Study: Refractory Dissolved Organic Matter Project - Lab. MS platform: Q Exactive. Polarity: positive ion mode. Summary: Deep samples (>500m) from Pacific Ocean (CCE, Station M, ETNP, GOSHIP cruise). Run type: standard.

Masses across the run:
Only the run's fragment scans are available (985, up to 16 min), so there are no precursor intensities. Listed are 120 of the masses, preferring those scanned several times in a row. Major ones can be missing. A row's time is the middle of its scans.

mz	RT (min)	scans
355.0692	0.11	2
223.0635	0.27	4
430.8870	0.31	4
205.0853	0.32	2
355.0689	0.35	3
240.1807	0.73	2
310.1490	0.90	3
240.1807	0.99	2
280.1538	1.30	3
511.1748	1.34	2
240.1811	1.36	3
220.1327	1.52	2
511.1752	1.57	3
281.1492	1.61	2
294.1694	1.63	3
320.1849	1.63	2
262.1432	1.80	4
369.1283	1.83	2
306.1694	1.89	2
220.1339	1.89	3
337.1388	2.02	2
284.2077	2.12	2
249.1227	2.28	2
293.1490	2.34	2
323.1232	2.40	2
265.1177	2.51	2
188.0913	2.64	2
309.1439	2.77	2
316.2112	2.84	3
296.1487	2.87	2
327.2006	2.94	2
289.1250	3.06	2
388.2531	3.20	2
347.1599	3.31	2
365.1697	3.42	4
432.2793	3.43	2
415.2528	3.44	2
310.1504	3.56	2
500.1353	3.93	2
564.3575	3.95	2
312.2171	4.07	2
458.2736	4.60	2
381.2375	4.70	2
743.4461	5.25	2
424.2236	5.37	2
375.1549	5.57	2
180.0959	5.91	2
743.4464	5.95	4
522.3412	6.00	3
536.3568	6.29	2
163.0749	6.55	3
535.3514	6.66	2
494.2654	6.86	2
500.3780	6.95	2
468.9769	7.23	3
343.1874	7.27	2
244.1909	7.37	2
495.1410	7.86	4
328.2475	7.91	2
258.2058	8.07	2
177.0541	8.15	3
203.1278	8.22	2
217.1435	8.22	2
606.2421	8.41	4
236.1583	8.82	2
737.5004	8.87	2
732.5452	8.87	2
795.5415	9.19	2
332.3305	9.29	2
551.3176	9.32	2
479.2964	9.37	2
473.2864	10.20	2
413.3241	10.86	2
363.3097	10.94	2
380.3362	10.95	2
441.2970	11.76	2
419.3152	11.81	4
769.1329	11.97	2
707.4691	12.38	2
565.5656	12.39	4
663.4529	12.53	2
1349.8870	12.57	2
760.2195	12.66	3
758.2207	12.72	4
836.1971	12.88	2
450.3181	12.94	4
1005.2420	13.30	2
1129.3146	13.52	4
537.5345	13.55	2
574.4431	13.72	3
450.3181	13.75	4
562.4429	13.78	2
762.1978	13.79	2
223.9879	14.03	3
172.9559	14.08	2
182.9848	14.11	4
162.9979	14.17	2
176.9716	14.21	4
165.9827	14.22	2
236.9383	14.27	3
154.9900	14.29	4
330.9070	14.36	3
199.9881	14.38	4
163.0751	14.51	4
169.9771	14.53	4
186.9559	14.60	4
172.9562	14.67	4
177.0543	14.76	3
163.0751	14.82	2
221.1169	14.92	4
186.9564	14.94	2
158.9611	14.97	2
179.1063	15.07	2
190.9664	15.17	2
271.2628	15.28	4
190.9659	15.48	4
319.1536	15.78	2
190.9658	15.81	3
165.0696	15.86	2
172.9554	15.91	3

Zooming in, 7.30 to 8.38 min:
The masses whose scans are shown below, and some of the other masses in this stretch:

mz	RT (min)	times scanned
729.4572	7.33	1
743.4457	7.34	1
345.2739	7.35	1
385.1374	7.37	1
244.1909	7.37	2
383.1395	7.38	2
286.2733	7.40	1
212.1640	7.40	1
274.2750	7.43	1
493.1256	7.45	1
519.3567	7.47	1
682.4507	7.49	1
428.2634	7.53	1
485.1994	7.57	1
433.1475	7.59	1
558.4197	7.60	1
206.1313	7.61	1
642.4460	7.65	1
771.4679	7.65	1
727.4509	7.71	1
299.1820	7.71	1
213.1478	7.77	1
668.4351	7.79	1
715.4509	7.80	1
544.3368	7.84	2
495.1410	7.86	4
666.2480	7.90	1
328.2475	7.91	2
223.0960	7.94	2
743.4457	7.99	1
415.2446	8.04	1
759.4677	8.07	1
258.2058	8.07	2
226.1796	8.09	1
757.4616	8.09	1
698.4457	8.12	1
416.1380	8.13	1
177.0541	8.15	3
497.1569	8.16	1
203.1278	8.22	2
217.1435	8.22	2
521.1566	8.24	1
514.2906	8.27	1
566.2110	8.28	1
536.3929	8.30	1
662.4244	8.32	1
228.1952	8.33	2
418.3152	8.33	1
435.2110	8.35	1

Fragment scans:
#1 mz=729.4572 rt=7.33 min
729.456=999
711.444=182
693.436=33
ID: Tentative composition C42H65O10+. This scan alone may not settle the call.
Peaks:
  729.456 C42H65O10+ (precursor)
  711.444 C42H63O9+ loss of H2O

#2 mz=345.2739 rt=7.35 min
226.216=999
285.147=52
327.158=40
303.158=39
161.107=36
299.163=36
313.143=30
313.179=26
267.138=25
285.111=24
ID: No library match. Formula candidates: C18H37N2O4+ 0.08.

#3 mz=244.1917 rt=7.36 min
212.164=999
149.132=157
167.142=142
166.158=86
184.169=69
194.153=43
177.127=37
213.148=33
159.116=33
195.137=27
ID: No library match. No formula scored well. Small ions: 167.142 C11H19O+, 166.158 C11H20N+.

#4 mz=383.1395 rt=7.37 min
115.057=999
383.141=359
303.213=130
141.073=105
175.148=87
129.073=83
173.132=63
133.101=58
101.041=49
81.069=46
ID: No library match. No formula scored well. Small ions: 173.132 C13H17+, 133.101 C10H13+.

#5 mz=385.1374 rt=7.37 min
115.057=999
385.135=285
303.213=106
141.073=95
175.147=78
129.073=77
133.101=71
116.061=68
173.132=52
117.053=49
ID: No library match. Formula candidates: C22H26O2PS+ 0.09. Small ions: 173.132 C13H17+, 133.101 C10H13+.

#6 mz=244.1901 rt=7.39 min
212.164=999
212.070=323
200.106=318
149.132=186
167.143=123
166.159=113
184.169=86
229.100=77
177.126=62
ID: Tentative composition C13H26NO3+.
Peaks:
  212.164 C12H22NO2+ loss of CH4O
  184.169 C11H22NO+ loss of C2H4O2
  177.126 C12H17O+
  167.143 C11H19O+ loss of C2H7NO2
  166.159 C11H20N+ loss of C2H6O3
  149.132 C11H17+

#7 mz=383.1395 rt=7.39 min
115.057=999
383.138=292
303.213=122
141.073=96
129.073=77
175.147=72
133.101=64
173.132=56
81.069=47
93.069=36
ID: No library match. No formula scored well. Small ions: 173.132 C13H17+, 133.101 C10H13+.

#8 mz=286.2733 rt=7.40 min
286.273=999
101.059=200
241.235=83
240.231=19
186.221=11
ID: Ion formula C17H36NO2+; adduct and structure open.
Peaks:
  286.273 C17H36NO2+ (precursor)
  240.231 C15H30NO+ loss of C2H6O
  186.221 C12H28N+
  101.059 C5H9O2+

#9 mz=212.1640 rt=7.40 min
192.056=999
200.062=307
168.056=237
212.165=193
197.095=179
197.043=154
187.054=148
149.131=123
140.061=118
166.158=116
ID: Tentative composition C12H22NO2+.

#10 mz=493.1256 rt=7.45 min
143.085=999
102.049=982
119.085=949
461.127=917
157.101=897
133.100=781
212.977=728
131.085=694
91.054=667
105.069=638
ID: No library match. No formula scored well. Small ions: 157.101 C12H13+, 143.085 C11H11+, 133.100 C10H13+, 131.085 C10H11+, 119.085 C9H11+, 105.069 C8H9+, 91.054 C7H7+.

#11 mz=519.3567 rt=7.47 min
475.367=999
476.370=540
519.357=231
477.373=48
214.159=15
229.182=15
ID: Tentative composition C33H47N2O3+. This scan alone may not settle the call.
Peaks:
  519.357 C33H47N2O3+ (precursor)
  475.367 C32H47N2O+ loss of CO2

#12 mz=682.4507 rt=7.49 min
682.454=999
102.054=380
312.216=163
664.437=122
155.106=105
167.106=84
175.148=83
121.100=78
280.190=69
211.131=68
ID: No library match. No formula scored well. Small ions: 167.106 C10H15O2+, 155.106 C9H15O2+, 102.054 C4H8NO2+.

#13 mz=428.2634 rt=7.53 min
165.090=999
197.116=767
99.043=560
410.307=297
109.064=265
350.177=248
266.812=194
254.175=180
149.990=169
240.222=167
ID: Tentative composition C22H38NO7+.
Peaks:
  197.116 C11H17O3+
  165.090 C10H13O2+
  109.064 C7H9O+
  99.043 C5H7O2+

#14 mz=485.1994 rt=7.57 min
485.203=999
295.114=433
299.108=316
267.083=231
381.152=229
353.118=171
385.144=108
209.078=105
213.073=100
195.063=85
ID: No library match. No formula scored well.

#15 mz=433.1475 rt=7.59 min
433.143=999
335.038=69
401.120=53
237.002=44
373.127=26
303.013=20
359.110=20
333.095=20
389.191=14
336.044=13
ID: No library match. No formula scored well. Neutral losses: CH4O to 401.120.

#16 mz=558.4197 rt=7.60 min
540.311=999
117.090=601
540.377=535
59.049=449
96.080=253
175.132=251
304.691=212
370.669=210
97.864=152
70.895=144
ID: Tentative composition C27H60NO10+. This scan alone may not settle the call.

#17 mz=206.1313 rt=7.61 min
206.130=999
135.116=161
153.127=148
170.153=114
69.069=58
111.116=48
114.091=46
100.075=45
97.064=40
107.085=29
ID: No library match. No formula scored well. Neutral losses: HCl to 170.153. Small ions: 170.153 C10H20NO+, 153.127 C10H17O+, 135.116 C10H15+, 114.091 C6H12NO+, 111.116 C8H15+, 100.075 C5H10NO+, 69.069 C5H9+.

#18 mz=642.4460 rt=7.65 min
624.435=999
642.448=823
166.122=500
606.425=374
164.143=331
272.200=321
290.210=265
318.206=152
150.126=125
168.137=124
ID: Tentative composition C37H60N3O6+.
Peaks:
  642.448 C37H60N3O6+ (precursor)
  624.435 C37H58N3O5+ loss of H2O
  606.425 C37H56N3O4+ loss of 2 H2O
  318.206 C19H28NO3+
  290.210 C18H28NO2+
  272.200 C18H26NO+
  168.137 C10H18NO+
  166.122 C10H16NO+
  164.143 C11H18N+

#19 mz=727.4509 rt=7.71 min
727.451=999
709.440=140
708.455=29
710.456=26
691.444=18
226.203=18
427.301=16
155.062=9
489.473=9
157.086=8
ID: Likely formula C41H62N2O9 ([M+H]+, ion C41H63N2O9+). This scan alone may not settle the call.
Peaks:
  727.451 C41H63N2O9+ (precursor)
  709.440 C41H61N2O8+ loss of H2O
  427.301 C19H43N2O8+
  157.086 C8H13O3+

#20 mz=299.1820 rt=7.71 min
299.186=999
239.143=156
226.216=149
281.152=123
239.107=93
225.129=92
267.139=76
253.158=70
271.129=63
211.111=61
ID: Probably not a sample metabolite as such: calcium adduct ion, CaC14H31N2S+.

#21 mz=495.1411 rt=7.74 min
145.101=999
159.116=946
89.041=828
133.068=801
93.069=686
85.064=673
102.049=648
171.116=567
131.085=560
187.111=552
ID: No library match. Formula candidates: C22H27N2O9S+ 0.09. Small ions: 171.116 C13H15+, 159.116 C12H15+, 145.101 C11H13+, 131.085 C10H11+, 93.069 C7H9+, 85.064 C5H9O+.

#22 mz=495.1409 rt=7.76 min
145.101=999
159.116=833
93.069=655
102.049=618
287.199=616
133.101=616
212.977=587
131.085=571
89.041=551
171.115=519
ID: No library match. No formula scored well. Small ions: 159.116 C12H15+, 145.101 C11H13+, 133.101 C10H13+, 131.085 C10H11+, 93.069 C7H9+.

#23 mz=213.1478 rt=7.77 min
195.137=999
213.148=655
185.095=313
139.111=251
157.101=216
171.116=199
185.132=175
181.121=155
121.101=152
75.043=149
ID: Likely formula C12H20O3 ([M+H]+, ion C12H21O3+). This scan alone may not settle the call.
Peaks:
  213.148 C12H21O3+ (precursor)
  195.137 C12H19O2+ loss of H2O
  181.121 C11H17O2+ loss of CH4O
  139.111 C9H15O+ loss of C3H6O2
  121.101 C9H13+ loss of C3H8O3

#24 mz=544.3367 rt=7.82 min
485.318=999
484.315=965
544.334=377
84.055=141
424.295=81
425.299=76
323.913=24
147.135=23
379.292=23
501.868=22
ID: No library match. No formula scored well. Neutral losses: C2H4O2 to 484.315. Small ions: 84.055 C3H6N3+.

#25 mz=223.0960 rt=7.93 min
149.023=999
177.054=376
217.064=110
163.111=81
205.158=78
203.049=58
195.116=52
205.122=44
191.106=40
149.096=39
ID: [M+H]+ of C12H14O4; a weak lead is Diethyl phthalate, CCOC(=O)c1ccccc1C(=O)OCC or something close to it.
Chance of each structure for C12H14O4 [M+H]+:
  Diethyl phthalate, CCOC(=O)c1ccccc1C(=O)OCC, p=0.44
  something else, p=0.56
Peaks:
  177.054 C10H9O3+ loss of C2H6O
  149.023 C8H5O3+ loss of C4H10O

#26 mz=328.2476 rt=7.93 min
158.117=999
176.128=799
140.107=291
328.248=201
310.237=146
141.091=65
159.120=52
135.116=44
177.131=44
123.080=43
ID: Level 2: C18H33NO4 | [M+H]+ | CC(C)CC1NC(=O)CCCCCCCC(C)OC(=O)CC1O.
Peaks:
  328.248 C18H34NO4+ (precursor)
  310.237 C18H32NO3+ loss of H2O
  176.128 C8H18NO3+
  158.117 C8H16NO2+
  140.107 C8H14NO+
  135.116 C10H15+
  123.080 C8H11O+

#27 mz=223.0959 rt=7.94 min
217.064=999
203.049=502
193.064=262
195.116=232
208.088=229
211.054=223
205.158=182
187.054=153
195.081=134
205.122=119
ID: Ion formula C12H15O4+; adduct and structure open. This scan alone may not settle the call.

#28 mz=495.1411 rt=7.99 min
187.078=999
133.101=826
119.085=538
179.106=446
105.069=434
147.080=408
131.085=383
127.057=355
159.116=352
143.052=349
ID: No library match. No formula scored well. Small ions: 159.116 C12H15+, 133.101 C10H13+, 131.085 C10H11+, 119.085 C9H11+, 105.069 C8H9+.

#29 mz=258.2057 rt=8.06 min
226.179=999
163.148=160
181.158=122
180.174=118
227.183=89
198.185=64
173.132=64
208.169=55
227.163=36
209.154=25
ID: Likely formula C14H27NO3 ([M+H]+, ion C14H28NO3+).
Chance of each structure for C14H27NO3 [M+H]+:
  COC(=O)CCCCCCCCCCCC(N)=O (in silico), p=0.09
  14-amino-14-oxotetradecanoic acid, NC(=O)CCCCCCCCCCCCC(=O)O (in silico), p=0.03
  something else, p=0.88
Peaks:
  226.179 C13H24NO2+ loss of CH4O
  208.169 C13H22NO+
  198.185 C12H24NO+ loss of C2H4O2
  181.158 C12H21O+ loss of C2H7NO2
  180.174 C12H22N+ loss of C2H6O3
  173.132 C13H17+
  163.148 C12H19+

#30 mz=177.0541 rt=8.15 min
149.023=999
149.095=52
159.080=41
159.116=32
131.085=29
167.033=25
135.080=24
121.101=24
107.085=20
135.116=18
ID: [M+H-H2O]+ of C10H10O4; probably Monoethyl phthalate, CCOC(=O)c1ccccc1C(=O)O or a near isomer.
Chance of each structure for C10H10O4 [M+H-H2O]+:
  Monoethyl phthalate, CCOC(=O)c1ccccc1C(=O)O, p=0.32
  something else, p=0.68
Peaks:
  149.023 C8H5O3+ loss of C2H4

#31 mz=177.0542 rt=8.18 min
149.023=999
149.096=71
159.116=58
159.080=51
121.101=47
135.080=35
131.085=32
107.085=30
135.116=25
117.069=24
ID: [M+H-H2O]+ of C10H10O4; probably Monoethyl phthalate, CCOC(=O)c1ccccc1C(=O)O or a near isomer.
Chance of each structure for C10H10O4 [M+H-H2O]+:
  Monoethyl phthalate, CCOC(=O)c1ccccc1C(=O)O, p=0.32
  something else, p=0.68
Peaks:
  149.023 C8H5O3+ loss of C2H4

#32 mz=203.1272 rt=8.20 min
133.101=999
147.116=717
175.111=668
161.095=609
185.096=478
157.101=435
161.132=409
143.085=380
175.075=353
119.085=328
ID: Tentative composition C10H19O4+. May be an in-source fragment.

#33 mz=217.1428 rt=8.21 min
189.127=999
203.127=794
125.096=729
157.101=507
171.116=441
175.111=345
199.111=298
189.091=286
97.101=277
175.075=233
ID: Likely formula C11H20O4 ([M+H]+, ion C11H21O4+).

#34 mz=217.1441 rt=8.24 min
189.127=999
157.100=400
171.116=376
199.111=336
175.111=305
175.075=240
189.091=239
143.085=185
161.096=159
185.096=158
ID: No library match. No formula scored well. Small ions: 171.116 C13H15+, 157.100 C12H13+, 143.085 C11H11+.

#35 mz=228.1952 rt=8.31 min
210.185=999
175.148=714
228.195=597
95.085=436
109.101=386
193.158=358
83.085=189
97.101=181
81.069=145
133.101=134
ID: Ion formula C13H26NO2+; adduct and structure open. Likely class: Fatty Acyls.
Peaks:
  228.195 C13H26NO2+ (precursor)
  210.185 C13H24NO+ loss of H2O
  193.158 C13H21O+ loss of H2O + NH3
  175.148 C13H19+ loss of 2 H2O + NH3
  133.101 C10H13+
  109.101 C8H13+
  97.101 C7H13+
  95.085 C7H11+
  83.085 C6H11+
  81.069 C6H9+

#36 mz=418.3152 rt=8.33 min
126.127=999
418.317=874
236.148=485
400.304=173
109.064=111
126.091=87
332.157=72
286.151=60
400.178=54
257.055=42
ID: Lipid: LDGTS 12:0 (C22H43NO6, [M+H]+). The spectrum gives chain length, not branching or attachment site.
Peaks:
  418.317 C22H44NO6+ (precursor)
  400.304 C22H42NO5+ loss of H2O
  236.148 C10H22NO5+
  126.127 C8H16N+
  126.091 C7H12NO+
  109.064 C7H9O+

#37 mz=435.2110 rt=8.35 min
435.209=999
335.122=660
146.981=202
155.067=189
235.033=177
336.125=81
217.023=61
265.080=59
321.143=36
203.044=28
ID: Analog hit: a known compound | CCCCOCCOP(=O)(OCCOCCCC)OCCOCCC(C)O | [M+Na]+ | delta -2.0157 | -H2. Likely C18H37O8P, observed as [M+Na]+. Likely change: two fewer hydrogens (one more ring or double bond). Treat the relationship as a lead only.
Peaks:
  435.209 C18H37NaO8P+ (precursor)
  335.122 C12H25NaO7P+
  321.143 C12H27NaO6P+
  235.033 C6H13NaO6P+
  217.023 C6H11NaO5P+
  203.044 C6H13NaO4P+
  155.067 C6H12NaO3+
  146.981 C2H5NaO4P+

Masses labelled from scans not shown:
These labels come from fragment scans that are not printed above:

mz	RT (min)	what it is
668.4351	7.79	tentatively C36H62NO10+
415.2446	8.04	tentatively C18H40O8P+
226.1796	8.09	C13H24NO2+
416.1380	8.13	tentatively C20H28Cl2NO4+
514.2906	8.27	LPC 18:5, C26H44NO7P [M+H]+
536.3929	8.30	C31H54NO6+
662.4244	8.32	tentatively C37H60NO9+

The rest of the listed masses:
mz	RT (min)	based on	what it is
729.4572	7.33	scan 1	tentatively C42H65O10+
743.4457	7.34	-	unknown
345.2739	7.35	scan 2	unknown
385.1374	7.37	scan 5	unknown
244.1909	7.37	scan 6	tentatively C13H26NO3+
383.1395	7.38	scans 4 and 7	unknown
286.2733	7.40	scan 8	C17H36NO2+
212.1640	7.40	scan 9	tentatively C12H22NO2+
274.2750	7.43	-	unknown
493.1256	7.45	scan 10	unknown
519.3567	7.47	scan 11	tentatively C33H47N2O3+
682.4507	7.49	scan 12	unknown
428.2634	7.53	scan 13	tentatively C22H38NO7+
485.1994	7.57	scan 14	unknown
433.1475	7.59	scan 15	unknown
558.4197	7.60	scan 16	tentatively C27H60NO10+
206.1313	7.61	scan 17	unknown
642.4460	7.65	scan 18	tentatively C37H60N3O6+
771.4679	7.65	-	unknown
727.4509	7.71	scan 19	probably C41H62N2O9 [M+H]+
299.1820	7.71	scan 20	probably a calcium adduct ion
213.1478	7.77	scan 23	probably C12H20O3 [M+H]+
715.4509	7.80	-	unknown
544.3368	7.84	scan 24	unknown
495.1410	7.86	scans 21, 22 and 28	unknown
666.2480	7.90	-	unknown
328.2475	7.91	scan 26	putatively CC(C)CC1NC(=O)CCCCCCCC(C)OC(=O)CC1O, C18H33NO4 [M+H]+
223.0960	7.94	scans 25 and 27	tentatively Diethyl phthalate or an isomer, C12H14O4 [M+H]+, usually a lab contaminant
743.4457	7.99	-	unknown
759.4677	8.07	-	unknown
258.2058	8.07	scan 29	probably C14H27NO3 [M+H]+
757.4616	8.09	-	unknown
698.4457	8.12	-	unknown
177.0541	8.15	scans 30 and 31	likely Monoethyl phthalate or an isomer, C10H10O4 [M+H-H2O]+, usually a lab contaminant
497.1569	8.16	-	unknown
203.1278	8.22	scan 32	tentatively C10H19O4+
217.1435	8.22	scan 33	probably C11H20O4 [M+H]+
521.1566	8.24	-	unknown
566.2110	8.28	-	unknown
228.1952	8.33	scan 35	C13H26NO2+
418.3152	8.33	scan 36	LDGTS 12:0, C22H43NO6 [M+H]+
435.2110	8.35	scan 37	probably C18H37O8P [M+Na]+